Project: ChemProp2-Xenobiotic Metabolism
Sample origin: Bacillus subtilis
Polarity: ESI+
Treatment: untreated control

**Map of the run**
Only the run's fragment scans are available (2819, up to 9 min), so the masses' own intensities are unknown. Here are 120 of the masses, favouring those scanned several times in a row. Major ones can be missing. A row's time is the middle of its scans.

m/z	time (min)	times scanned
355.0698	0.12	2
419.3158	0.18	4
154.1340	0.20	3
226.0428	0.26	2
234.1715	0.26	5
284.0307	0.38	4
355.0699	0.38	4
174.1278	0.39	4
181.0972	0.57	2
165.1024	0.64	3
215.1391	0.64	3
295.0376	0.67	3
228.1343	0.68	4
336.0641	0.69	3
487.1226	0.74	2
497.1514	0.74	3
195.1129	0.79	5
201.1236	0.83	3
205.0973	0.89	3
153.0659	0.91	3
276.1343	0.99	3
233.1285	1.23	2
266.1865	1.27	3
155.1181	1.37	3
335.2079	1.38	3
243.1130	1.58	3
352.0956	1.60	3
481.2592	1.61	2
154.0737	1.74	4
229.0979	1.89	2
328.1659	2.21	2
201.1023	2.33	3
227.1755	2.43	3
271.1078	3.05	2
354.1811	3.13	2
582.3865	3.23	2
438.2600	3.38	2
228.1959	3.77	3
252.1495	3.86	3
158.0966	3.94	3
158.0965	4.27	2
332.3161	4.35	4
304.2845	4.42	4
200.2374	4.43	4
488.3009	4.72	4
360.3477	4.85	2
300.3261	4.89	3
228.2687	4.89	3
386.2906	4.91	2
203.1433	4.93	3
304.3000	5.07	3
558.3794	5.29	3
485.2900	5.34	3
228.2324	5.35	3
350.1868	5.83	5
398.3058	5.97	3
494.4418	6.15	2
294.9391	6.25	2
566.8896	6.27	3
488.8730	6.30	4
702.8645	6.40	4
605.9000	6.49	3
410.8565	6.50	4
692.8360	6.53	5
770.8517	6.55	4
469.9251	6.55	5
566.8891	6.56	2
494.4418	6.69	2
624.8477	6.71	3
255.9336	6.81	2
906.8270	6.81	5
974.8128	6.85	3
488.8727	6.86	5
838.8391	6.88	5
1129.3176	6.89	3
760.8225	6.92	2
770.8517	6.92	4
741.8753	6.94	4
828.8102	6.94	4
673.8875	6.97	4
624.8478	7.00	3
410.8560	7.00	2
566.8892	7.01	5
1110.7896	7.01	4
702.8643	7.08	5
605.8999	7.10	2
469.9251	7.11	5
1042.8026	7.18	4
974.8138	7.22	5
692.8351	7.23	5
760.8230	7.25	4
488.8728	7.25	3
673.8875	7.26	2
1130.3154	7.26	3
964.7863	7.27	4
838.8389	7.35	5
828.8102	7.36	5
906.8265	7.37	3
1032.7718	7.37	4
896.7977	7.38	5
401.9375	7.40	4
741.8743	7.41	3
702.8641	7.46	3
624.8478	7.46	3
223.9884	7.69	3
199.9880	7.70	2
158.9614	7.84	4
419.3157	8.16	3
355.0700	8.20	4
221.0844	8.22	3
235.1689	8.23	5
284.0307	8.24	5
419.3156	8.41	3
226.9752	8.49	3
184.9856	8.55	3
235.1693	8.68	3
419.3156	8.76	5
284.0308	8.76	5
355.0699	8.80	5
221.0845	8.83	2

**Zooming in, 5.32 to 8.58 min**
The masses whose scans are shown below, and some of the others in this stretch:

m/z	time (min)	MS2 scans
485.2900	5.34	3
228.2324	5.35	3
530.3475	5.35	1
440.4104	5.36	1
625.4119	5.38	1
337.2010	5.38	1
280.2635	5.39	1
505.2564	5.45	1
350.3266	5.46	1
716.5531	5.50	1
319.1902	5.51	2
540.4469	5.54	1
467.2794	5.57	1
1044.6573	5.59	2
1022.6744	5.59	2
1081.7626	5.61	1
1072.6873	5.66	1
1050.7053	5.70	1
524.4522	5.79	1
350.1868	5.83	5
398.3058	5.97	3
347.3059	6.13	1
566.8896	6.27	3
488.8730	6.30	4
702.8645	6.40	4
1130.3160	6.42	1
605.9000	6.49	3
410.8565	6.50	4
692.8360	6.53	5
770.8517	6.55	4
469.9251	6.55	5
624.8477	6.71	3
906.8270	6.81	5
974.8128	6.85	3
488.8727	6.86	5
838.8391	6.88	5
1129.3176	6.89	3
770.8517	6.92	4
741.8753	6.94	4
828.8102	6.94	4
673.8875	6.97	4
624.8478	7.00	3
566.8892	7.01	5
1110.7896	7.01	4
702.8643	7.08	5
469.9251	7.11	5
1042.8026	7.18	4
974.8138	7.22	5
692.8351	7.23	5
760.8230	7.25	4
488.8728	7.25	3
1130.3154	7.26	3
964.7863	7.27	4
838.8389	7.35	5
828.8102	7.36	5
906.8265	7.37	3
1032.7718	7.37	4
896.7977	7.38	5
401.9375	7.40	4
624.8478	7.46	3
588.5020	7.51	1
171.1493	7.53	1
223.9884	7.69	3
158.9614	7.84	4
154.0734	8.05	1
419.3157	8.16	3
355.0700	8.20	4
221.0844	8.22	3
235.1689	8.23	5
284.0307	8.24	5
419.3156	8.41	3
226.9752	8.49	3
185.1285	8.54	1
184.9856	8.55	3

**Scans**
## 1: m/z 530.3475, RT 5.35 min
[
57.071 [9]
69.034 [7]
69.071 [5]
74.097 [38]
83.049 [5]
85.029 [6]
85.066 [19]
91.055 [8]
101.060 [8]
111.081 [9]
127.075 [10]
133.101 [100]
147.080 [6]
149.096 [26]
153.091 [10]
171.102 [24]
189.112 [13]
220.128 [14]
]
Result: Ion formula C31H48NO6+; adduct and structure open. Class: Benzene and substituted derivatives.
Peaks:
  189.112 C9H17O4+
  171.102 C9H15O3+
  153.091 C9H13O2+
  149.096 C10H13O+
  147.080 C10H11O+
  133.101 C10H13+
  127.075 C7H11O2+
  111.081 C7H11O+
  101.060 C5H9O2+
  91.055 C7H7+
  85.066 C5H9O+
  85.029 C4H5O2+
  83.049 C5H7O+
  69.071 C5H9+
  69.034 C4H5O+
  57.071 C4H9+

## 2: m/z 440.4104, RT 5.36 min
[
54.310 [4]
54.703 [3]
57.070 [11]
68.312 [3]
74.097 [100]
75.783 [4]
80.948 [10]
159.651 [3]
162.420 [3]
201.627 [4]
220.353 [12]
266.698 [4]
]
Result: Ion formula probably C27H54NO3+.
Peaks:
  74.097 C4H12N+
  57.070 C4H9+

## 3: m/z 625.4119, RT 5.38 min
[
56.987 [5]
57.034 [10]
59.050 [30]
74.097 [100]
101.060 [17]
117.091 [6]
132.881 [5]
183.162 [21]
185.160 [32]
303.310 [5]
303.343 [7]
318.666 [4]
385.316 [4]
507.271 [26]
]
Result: Small ions: 117.091 C6H13O2+, 101.060 C5H9O2+.

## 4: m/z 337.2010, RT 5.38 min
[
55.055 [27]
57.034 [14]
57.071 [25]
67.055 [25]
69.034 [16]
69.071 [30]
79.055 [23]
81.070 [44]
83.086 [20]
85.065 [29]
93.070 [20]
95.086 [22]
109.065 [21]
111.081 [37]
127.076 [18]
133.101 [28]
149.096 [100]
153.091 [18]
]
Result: Ion C19H29O5+, likely [M+H]+ of C19H28O5; structure open.
Peaks:
  153.091 C9H13O2+
  149.096 C10H13O+
  133.101 C10H13+
  127.076 C7H11O2+
  111.081 C7H11O+
  109.065 C7H9O+
  95.086 C7H11+
  93.070 C7H9+
  85.065 C5H9O+
  83.086 C6H11+
  81.070 C6H9+
  79.055 C6H7+
  69.071 C5H9+
  69.034 C4H5O+
  67.055 C5H7+
  57.071 C4H9+
  57.034 C3H5O+
  55.055 C4H7+

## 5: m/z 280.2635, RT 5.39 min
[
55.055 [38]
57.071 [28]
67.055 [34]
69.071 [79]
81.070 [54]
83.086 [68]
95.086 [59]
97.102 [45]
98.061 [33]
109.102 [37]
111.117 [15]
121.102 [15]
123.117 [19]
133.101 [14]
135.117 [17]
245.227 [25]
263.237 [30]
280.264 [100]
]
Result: Ion formula C18H34NO+; adduct and structure open. Class: Fatty Acyls.
Peaks:
  280.264 C18H34NO+ (precursor)
  263.237 C18H31O+ loss of NH3
  245.227 C18H29+ loss of H2O + NH3
  135.117 C10H15+
  133.101 C10H13+
  123.117 C9H15+
  121.102 C9H13+
  111.117 C8H15+
  109.102 C8H13+
  98.061 C5H8NO+
  97.102 C7H13+
  95.086 C7H11+
  83.086 C6H11+
  81.070 C6H9+
  69.071 C5H9+
  67.055 C5H7+
  57.071 C4H9+
  55.055 C4H7+

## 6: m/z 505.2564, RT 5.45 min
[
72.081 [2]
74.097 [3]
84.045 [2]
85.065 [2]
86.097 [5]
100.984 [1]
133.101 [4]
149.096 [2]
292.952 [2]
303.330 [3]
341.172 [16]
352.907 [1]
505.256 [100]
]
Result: Small ions: 149.096 C10H13O+, 133.101 C10H13+, 86.097 C5H12N+, 85.065 C5H9O+, 84.045 C4H6NO+, 74.097 C4H12N+, 72.081 C4H10N+.

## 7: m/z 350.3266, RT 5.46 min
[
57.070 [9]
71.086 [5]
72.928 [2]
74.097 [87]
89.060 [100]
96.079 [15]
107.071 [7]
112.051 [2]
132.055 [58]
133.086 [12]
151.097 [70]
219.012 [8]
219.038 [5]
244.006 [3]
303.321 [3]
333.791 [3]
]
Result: Ion formula C19H44NO4+; adduct and structure open. Class: Organooxygen compounds.
Peaks:
  151.097 C6H15O4+
  107.071 C4H11O3+
  71.086 C5H11+
  57.070 C4H9+

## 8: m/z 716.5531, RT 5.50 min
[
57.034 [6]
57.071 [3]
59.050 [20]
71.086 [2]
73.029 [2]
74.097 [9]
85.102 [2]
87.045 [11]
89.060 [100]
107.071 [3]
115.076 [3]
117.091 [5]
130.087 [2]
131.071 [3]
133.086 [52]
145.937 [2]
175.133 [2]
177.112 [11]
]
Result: Ion C36H78NO12+, likely [M+NH4]+ of C36H74O12; structure open. Class: Organooxygen compounds.
Possible structures for C36H74O12 [M+NH4]+ (probability):
  0.44 CCCCCCCCCCCCCCOCCOCCOCCOCCOCCOCCOCCOCCOCCOCCOCCO
  0.56 other
Peaks:
  177.112 C8H17O4+
  133.086 C6H13O3+
  117.091 C6H13O2+
  89.060 C4H9O2+
  87.045 C4H7O2+
  59.050 C3H7O+
  57.034 C3H5O+

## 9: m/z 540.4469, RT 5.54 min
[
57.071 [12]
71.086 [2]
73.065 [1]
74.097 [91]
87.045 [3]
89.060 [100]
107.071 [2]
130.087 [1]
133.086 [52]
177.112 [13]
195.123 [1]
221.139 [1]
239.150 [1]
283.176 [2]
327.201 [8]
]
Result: Ion formula C28H62NO8+; adduct and structure open. Class: Organooxygen compounds.
Peaks:
  327.201 C14H31O8+
  57.071 C4H9+

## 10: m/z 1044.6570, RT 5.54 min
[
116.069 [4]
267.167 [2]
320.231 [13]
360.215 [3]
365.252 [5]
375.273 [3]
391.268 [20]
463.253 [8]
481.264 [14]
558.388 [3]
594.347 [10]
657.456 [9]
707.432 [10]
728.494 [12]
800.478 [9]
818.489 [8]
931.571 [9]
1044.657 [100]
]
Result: C52H91N7O13, seen as [M+Na]+. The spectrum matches Surfactin B, C(C)(C)CC1NC(=O)C(CCC(=O)O)NC(=O)CC(CCCCCCCCC(C)C)OC(=O)C(CC(C)C)NC(=O)C(CC(C)C)NC(=O)C(CC(=O)O)NC(=O)C(C(C)C)NC(=O)C(CC(C)C)NC1=O (MSI level 2). Chain isomers are possible. Belongs to Peptidomimetics.
Peaks:
  1044.657 C52H91N7NaO13+ (precursor)
  375.273 C19H36N4NaO2+
  320.231 C16H31N3NaO2+

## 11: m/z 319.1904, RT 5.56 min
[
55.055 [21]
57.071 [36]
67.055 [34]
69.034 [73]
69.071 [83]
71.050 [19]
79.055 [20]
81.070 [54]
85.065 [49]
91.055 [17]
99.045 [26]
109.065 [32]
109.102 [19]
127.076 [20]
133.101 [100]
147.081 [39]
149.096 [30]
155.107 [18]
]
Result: Ion C19H27O4+, likely [M+H]+ of C19H26O4; structure open.
Peaks:
  155.107 C9H15O2+
  149.096 C10H13O+
  147.081 C10H11O+
  133.101 C10H13+
  127.076 C7H11O2+
  109.102 C8H13+
  109.065 C7H9O+
  99.045 C5H7O2+
  91.055 C7H7+
  85.065 C5H9O+
  81.070 C6H9+
  79.055 C6H7+
  71.050 C4H7O+
  69.071 C5H9+
  69.034 C4H5O+
  67.055 C5H7+
  57.071 C4H9+
  55.055 C4H7+

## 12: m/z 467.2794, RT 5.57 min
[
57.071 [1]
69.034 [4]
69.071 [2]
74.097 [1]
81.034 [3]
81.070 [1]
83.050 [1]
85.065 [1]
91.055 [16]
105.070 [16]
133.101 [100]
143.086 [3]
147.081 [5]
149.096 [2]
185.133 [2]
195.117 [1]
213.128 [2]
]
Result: Ion formula probably C29H39O5+.
Peaks:
  147.081 C10H11O+
  133.101 C10H13+
  105.070 C8H9+
  91.055 C7H7+
  69.034 C4H5O+

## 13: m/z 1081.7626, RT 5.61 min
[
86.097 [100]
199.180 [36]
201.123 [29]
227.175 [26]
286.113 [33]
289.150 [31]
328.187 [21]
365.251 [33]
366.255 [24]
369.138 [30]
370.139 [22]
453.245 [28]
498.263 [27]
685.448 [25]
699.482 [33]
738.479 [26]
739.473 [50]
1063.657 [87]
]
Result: Small ions: 86.097 C5H12N+.

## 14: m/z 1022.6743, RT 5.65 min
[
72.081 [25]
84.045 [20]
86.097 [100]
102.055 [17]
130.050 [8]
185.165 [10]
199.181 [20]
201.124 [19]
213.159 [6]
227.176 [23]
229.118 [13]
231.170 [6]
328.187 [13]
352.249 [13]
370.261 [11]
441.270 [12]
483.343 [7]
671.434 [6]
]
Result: Appears at about the same time as scan 10, and together they fit one molecule, C52H91N7O13, as [M+Na]+ there and [M+H]+ here. So this ion is probably C52H92N7O13+.
Possible structures for C52H91N7O13 [M+H]+ (probability):
  0.44 CC(C)CCCCCCCCCC1CC(=O)NC(CCC(=O)O)C(=O)NC(CC(C)C)C(=O)NC(CC(C)C)C(=O)NC(C(C)C)C(=O)NC(CC(=O)O)C(=O)NC(CC(C)C)C(=O)NC(C(C)C)C(=O)O1
  0.12 CCC(C)CCCCCCCCC1CC(=O)NC(CCC(=O)O)C(=O)NC(CC(C)C)C(=O)NC(CC(C)C)C(=O)NC(C(C)C)C(=O)NC(CC(=O)O)C(=O)NC(CC(C)C)C(=O)NC(C(C)C)C(=O)O1
  0.04 CCCCCCCCCCCCCC1OC(=O)C(CC(C)C)NC(=O)C(CC(C)C)NC(=O)C(CC(=O)O)NC(=O)C(C(C)C)NC(=O)C(CC(C)C)NC(=O)C(C(C)C)NC(=O)C(CCC(=O)O)NC1=O
  0.40 other
Peaks:
  483.343 C26H47N2O6+
  441.270 C20H41O10+
  370.261 C21H32N5O+
  352.249 C20H34NO4+
  328.187 C15H26N3O5+
  231.170 C11H23N2O3+
  229.118 C10H17N2O4+
  227.176 C12H23N2O2+
  213.159 C11H21N2O2+
  201.124 C9H17N2O3+
  199.181 C11H23N2O+
  185.165 C10H21N2O+
  130.050 C5H8NO3+
  102.055 C4H8NO2+
  86.097 C5H12N+
  84.045 C4H6NO+
  72.081 C4H10N+

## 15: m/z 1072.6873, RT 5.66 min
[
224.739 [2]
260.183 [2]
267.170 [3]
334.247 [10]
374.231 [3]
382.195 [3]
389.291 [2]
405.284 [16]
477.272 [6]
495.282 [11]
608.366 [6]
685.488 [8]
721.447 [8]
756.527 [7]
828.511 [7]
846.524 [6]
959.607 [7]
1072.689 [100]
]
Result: Tentatively CC(C)CCCCCCCCCCC1CC(O)=NC(CCC(=O)O)C(O)=NC(CC(C)C)C(O)=NC(CC(C)C)C(O)=NC(CC(C)C)C(O)=NC(CC(=O)O)C(O)=NC(CC(C)C)C(O)=NC(C(C)C)C(=O)O1 or a related isomer (C54H95N7O13, [M+Na]+). Class: Peptidomimetics.
Peaks:
  1072.689 C54H95N7NaO13+ (precursor)
  846.524 C44H72N5O11+
  382.195 C16H29N3NaO6+
  334.247 C17H33N3NaO2+
  267.170 C14H23N2O3+
  260.183 C9H22N7O2+

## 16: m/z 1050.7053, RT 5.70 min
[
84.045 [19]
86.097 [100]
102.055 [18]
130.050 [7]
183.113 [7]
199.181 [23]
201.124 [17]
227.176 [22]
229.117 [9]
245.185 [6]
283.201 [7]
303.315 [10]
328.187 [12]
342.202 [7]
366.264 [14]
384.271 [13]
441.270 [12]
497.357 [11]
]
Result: Appears at about the same time as scan 15, and together they fit one molecule, C54H95N7O13, as [M+Na]+ there and [M+H]+ here. That would make the ion C54H96N7O13+.
Possible structures for C54H95N7O13 [M+H]+ (probability):
  0.15 Surfactin D, CC(C)CCCCCCCCCCC1CC(=O)NC(CCC(=O)O)C(=O)NC(CC(C)C)C(=O)NC(CC(C)C)C(=O)NC(C(C)C)C(=O)NC(CC(=O)O)C(=O)NC(CC(C)C)C(=O)NC(CC(C)C)C(=O)O1
  0.14 CCCCCCCCCCCCCC1CC(=O)NC(CCC(=O)O)C(=O)NC(CC(C)C)C(=O)NC(CC(C)C)C(=O)NC(C(C)C)C(=O)NC(CC(=O)O)C(=O)NC(CC(C)C)C(=O)NC(CC(C)C)C(=O)O1 (in silico)
  0.04 CCC(C)C1NC(=O)C(CC(C)C)NC(=O)C(CC(=O)O)NC(=O)C(C(C)C)NC(=O)C(CC(C)C)NC(=O)C(CC(C)C)NC(=O)C(CCC(=O)O)NC(=O)CC(CCCCCCCCCCC(C)C)OC1=O (in silico)
  0.67 other
Peaks:
  441.270 C20H41O10+
  366.264 C21H36NO4+
  342.202 C16H28N3O5+
  328.187 C15H26N3O5+
  283.201 C15H27N2O3+
  227.176 C12H23N2O2+
  201.124 C9H17N2O3+
  199.181 C11H23N2O+
  183.113 C9H15N2O2+
  130.050 C5H8NO3+
  102.055 C4H8NO2+
  86.097 C5H12N+
  84.045 C4H6NO+

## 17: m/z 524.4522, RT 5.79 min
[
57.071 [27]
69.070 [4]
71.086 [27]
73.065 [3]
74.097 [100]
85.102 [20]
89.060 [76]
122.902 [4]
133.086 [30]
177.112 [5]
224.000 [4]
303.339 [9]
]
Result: Ion formula C28H62NO7+; adduct and structure open. Class: Organooxygen compounds.
Peaks:
  85.102 C6H13+
  71.086 C5H11+
  69.070 C5H9+
  57.071 C4H9+

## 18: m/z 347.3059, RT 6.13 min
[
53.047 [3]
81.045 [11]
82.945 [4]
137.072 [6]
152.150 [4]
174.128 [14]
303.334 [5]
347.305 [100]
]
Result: Tentative formulas, best first: C22H39N2O+, score 0.65. If right, neutral C22H38N2O, [M+H]+. If C22H39N2O+: fragment formulas: 174.128 C12H16N+, 137.072 C7H9N2O+, 81.045 C4H5N2+.

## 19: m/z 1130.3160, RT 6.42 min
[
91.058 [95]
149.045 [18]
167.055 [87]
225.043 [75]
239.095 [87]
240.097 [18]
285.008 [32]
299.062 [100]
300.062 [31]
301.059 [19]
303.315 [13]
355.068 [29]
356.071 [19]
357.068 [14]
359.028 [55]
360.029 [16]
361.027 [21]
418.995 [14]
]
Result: Reads as siloxane background ion.

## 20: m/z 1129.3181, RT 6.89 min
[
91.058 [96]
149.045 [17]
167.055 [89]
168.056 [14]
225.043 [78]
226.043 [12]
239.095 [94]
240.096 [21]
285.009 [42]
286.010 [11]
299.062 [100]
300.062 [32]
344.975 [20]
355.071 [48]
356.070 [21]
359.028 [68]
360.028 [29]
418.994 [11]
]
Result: Reads as siloxane background ion.

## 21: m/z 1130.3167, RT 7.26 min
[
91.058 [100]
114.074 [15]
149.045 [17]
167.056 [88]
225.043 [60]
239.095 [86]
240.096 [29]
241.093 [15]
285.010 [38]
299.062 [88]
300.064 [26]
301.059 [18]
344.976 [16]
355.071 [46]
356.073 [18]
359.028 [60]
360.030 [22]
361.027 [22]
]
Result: Reads as siloxane background ion.

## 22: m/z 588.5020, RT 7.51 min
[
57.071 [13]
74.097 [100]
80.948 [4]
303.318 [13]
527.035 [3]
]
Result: Tentative formulas, best first: C34H70NO4S+, score 0.09. Small ions: 74.097 C4H12N+.

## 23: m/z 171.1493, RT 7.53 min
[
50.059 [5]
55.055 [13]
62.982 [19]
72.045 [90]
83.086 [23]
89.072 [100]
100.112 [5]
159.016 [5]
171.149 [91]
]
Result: Ion C9H19N2O+, likely [M+H]+ of C9H18N2O; structure open.
Possible structures for C9H18N2O [M+H]+ (probability):
  0.14 3-Cyclohexyl-1,1-dimethylurea, CN(C)C(=O)NC1CCCCC1
  0.86 other
Peaks:
  171.149 C9H19N2O+ (precursor)
  100.112 C6H14N+ loss of C3H5NO
  89.072 C3H9N2O+ loss of C6H10
  83.086 C6H11+ loss of C3H8N2O
  72.045 C3H6NO+ loss of C6H13N
  55.055 C4H7+

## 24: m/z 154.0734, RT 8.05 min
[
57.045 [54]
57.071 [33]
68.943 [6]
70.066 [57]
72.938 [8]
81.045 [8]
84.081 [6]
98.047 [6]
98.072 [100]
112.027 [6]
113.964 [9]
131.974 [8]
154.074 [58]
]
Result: Small ions: 98.072 C4H8N3+, 84.081 C5H10N+.

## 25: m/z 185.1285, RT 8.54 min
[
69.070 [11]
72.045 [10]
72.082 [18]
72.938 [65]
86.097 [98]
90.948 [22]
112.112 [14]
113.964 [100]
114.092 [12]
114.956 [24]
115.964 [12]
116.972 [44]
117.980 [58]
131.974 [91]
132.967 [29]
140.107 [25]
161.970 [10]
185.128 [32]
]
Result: Ion C9H17N2O2+, likely [M+H]+ of C9H16N2O2; structure open. Some main peaks are unassigned, so the spectrum may be mixed.

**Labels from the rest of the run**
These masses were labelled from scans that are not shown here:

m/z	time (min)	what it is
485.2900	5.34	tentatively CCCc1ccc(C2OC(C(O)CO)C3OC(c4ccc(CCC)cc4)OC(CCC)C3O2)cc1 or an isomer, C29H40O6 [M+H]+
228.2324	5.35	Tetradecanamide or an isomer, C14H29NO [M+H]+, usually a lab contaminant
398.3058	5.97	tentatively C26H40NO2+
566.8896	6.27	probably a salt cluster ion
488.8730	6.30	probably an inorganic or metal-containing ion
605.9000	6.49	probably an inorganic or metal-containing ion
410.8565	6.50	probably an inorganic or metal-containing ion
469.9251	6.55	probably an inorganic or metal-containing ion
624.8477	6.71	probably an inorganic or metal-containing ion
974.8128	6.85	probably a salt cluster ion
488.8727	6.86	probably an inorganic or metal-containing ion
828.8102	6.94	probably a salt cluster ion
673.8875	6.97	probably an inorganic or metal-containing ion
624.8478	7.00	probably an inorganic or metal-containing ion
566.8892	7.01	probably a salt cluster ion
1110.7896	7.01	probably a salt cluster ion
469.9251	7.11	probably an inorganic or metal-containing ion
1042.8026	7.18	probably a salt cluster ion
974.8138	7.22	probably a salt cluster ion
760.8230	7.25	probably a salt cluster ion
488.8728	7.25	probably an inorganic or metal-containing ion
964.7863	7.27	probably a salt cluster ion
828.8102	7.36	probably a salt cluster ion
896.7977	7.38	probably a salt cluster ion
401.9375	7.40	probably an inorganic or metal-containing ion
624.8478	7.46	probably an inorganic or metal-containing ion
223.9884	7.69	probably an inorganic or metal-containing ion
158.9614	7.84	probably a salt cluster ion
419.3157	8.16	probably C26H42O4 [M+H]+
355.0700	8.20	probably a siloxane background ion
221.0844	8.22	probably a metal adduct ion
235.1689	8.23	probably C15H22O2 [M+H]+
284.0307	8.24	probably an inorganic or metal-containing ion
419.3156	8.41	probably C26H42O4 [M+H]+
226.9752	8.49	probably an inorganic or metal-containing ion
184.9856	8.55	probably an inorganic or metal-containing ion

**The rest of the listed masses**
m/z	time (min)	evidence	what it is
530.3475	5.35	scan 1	C31H48NO6+
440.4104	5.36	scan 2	tentatively C27H54NO3+
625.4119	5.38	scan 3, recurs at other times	no label (perhaps background, or a peak's tail)
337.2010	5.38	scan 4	probably C19H28O5 [M+H]+
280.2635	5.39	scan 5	C18H34NO+
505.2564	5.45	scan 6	no label
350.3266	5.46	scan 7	C19H44NO4+, in a PEG-type series, so probably a contaminant
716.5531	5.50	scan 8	probably C36H74O12 [M+NH4]+, in a PEG-type series, so probably a contaminant
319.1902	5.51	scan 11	probably C19H26O4 [M+H]+
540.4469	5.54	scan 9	C28H62NO8+, in a PEG-type series, so probably a contaminant
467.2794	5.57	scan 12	tentatively C29H39O5+
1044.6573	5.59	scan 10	putatively Surfactin B or an isomer, C52H91N7O13 [M+Na]+
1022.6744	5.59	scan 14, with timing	probably [M+H]+ of the molecule that gives 1044.6573 (putatively Surfactin B or an isomer)
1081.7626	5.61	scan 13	no label
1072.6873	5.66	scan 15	tentatively CC(C)CCCCCCCCCCC1CC(O)=NC(CCC(=O)O)C(O)=NC(CC(C)C)C(O)=NC(CC(C)C)C(O)=NC(CC(C)C)C(O)=NC(CC(=O)O)C(O)=NC(CC(C)C)C(O)=NC(C(C)C)C(=O)O1 or an isomer, C54H95N7O13 [M+Na]+
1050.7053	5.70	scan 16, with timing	probably [M+H]+ of the molecule that gives 1072.6873 (C54H95N7O13)
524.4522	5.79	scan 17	C28H62NO7+
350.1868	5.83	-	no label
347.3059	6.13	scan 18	no label
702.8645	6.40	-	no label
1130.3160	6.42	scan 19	probably a siloxane background ion
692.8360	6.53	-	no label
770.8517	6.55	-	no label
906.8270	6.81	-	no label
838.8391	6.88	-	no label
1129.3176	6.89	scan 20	probably a siloxane background ion
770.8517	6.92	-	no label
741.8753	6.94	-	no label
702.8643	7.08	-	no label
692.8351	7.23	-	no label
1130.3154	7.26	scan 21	probably a siloxane background ion
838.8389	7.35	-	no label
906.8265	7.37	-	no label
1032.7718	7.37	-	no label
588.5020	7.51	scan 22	no label
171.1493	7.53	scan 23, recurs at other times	probably C9H18N2O [M+H]+ (perhaps background, or a peak's tail)
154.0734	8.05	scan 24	no label
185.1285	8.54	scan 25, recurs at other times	probably C9H16N2O2 [M+H]+ (the spectrum may be mixed) (perhaps background, or a peak's tail)

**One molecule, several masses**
- At 5.59 min, 2 masses probably come from one molecule, putatively Surfactin B or an isomer (C52H91N7O13): 1044.6573 [M+Na]+ and 1022.6744 [M+H]+.
- At 5.66 min, 2 masses probably come from one molecule, tentatively CC(C)CCCCCCCCCCC1CC(O)=NC(CCC(=O)O)C(O)=NC(CC(C)C)C(O)=NC(CC(C)C)C(O)=NC(CC(C)C)C(O)=NC(CC(=O)O)C(O)=NC(CC(C)C)C(O)=NC(C(C)C)C(=O)O1 or an isomer (C54H95N7O13): 1072.6873 [M+Na]+ and 1050.7053 [M+H]+.